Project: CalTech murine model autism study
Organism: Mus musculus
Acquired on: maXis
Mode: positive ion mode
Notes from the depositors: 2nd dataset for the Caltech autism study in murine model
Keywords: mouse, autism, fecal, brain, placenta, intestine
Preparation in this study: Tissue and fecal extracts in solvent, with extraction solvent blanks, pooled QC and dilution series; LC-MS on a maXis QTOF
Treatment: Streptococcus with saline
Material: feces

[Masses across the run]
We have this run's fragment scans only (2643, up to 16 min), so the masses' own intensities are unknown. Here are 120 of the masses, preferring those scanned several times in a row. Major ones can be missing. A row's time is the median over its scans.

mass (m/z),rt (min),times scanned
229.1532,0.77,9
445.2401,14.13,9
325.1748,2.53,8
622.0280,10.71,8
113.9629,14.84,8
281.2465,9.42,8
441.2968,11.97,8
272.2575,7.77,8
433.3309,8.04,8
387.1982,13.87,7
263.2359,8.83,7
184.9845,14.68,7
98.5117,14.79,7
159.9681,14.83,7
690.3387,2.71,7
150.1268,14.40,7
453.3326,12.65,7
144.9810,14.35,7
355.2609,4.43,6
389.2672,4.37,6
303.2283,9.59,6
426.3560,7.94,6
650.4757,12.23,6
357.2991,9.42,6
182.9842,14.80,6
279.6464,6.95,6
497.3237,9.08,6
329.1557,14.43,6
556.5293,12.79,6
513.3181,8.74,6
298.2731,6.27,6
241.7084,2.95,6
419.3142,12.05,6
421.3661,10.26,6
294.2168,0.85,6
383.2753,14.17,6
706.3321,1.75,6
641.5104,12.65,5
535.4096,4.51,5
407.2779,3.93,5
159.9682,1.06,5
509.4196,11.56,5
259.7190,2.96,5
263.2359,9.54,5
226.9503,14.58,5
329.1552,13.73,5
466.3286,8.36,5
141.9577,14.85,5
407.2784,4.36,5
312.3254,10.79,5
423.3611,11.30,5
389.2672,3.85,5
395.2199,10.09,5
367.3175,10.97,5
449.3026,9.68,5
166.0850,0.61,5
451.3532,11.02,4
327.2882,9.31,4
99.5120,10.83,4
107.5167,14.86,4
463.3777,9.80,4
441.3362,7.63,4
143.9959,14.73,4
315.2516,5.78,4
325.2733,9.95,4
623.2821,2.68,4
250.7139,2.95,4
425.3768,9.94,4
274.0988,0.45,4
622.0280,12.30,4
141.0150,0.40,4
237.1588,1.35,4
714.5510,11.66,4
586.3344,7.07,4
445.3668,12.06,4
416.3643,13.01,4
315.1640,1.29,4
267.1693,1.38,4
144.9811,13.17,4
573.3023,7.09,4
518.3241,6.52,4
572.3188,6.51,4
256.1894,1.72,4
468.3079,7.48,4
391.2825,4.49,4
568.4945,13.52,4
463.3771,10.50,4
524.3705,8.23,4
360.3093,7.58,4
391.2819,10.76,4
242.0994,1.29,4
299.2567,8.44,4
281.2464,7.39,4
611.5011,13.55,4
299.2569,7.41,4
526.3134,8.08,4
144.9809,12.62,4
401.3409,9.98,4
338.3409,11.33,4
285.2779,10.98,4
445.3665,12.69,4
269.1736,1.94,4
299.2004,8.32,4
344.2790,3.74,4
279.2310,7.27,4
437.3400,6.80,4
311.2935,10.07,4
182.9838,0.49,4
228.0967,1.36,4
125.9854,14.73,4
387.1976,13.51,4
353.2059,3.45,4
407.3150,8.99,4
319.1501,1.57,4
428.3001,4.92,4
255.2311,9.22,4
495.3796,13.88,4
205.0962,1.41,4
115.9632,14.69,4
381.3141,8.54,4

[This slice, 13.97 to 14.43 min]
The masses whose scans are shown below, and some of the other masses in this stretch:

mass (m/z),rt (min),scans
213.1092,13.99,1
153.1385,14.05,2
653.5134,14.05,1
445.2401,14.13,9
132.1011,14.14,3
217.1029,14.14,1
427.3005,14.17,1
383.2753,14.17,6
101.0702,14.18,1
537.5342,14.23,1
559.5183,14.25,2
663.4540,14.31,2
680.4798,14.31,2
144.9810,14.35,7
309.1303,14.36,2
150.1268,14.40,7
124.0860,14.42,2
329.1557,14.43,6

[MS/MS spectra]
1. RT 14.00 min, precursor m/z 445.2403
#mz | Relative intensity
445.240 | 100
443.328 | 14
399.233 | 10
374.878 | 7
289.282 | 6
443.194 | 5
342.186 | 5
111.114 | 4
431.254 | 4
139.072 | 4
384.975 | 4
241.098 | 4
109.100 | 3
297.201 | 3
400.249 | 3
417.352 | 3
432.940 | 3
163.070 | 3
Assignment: Precursor loses CH2O2 to 399.233. By mass alone: 109.100 C8H13+.

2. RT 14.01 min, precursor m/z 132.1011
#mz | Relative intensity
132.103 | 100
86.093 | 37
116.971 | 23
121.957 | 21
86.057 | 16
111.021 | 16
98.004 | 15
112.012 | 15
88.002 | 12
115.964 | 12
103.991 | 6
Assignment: Ion formula probably C6H14NO2+.

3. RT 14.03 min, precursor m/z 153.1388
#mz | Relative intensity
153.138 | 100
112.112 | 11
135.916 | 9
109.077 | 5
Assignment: Ion formula C9H17N2+; adduct and structure open. This scan alone may not settle the call.

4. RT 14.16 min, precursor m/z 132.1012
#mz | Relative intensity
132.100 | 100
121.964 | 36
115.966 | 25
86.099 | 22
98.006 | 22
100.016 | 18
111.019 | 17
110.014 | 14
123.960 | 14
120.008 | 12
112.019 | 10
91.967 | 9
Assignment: Ion formula probably C6H14NO2+. Much of the strong signal is not assigned to this ion.

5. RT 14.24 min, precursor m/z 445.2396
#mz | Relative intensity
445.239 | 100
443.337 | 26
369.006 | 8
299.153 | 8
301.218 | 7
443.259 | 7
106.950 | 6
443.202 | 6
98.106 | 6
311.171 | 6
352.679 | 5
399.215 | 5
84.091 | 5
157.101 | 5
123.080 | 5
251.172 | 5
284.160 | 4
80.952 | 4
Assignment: By mass alone: 157.101 C12H13+, 123.080 C8H11O+.

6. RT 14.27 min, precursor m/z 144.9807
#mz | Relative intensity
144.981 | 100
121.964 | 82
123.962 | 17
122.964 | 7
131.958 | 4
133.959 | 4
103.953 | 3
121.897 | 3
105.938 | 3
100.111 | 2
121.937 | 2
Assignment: Likely inorganic or metal-containing ion.

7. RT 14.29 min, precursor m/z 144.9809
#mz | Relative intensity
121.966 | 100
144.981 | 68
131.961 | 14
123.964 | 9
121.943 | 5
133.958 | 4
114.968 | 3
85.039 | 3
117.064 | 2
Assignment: Likely inorganic or metal-containing ion.

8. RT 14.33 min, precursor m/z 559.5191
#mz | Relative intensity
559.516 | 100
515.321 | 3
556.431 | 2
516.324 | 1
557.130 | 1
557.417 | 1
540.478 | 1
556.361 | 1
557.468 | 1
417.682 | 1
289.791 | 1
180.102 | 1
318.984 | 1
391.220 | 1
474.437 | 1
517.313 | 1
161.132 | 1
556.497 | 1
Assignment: Ion formula probably C34H68N2NaO2+. This ion alone may not settle the call.

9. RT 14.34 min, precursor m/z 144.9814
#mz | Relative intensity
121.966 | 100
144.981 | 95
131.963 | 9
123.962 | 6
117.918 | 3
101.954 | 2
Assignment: Likely inorganic or metal-containing ion.

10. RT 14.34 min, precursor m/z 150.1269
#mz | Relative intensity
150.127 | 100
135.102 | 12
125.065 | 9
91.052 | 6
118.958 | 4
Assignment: Ion formula C10H16N+; adduct and structure open.

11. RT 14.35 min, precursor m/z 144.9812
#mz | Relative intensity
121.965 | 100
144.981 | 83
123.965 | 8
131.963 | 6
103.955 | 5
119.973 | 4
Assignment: Likely inorganic or metal-containing ion.

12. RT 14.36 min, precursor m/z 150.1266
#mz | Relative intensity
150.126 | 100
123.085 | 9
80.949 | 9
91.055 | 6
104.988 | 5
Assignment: Ion formula probably C10H16N+.

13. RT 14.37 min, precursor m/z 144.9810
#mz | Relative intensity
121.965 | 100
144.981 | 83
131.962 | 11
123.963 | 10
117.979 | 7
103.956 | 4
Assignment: Likely inorganic or metal-containing ion.

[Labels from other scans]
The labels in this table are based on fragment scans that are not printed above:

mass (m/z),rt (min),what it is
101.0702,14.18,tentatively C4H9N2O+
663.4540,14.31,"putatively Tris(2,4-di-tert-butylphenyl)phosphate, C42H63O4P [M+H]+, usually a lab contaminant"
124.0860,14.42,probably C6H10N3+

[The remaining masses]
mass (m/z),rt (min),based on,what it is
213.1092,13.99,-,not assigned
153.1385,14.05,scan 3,probably C9H17N2+
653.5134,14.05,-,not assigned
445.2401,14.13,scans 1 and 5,not assigned
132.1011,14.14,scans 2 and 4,tentatively C6H14NO2+
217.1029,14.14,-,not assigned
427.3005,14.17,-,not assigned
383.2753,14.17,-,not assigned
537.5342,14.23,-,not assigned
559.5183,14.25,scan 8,tentatively C34H68N2NaO2+
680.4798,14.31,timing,"probably [M+NH4]+ of the molecule that gives 663.4540 (putatively Tris(2,4-di-tert-butylphenyl)phosphate), usually a lab contaminant"
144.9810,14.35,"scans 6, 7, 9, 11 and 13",probably an inorganic or metal-containing ion
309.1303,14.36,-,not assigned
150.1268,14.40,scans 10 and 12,probably C10H16N+
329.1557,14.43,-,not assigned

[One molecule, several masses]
- At 14.31 min, 2 masses probably come from one molecule, putatively Tris(2,4-di-tert-butylphenyl)phosphate (C42H63O4P), usually a lab contaminant: 663.4540 [M+H]+ and 680.4798 [M+NH4]+.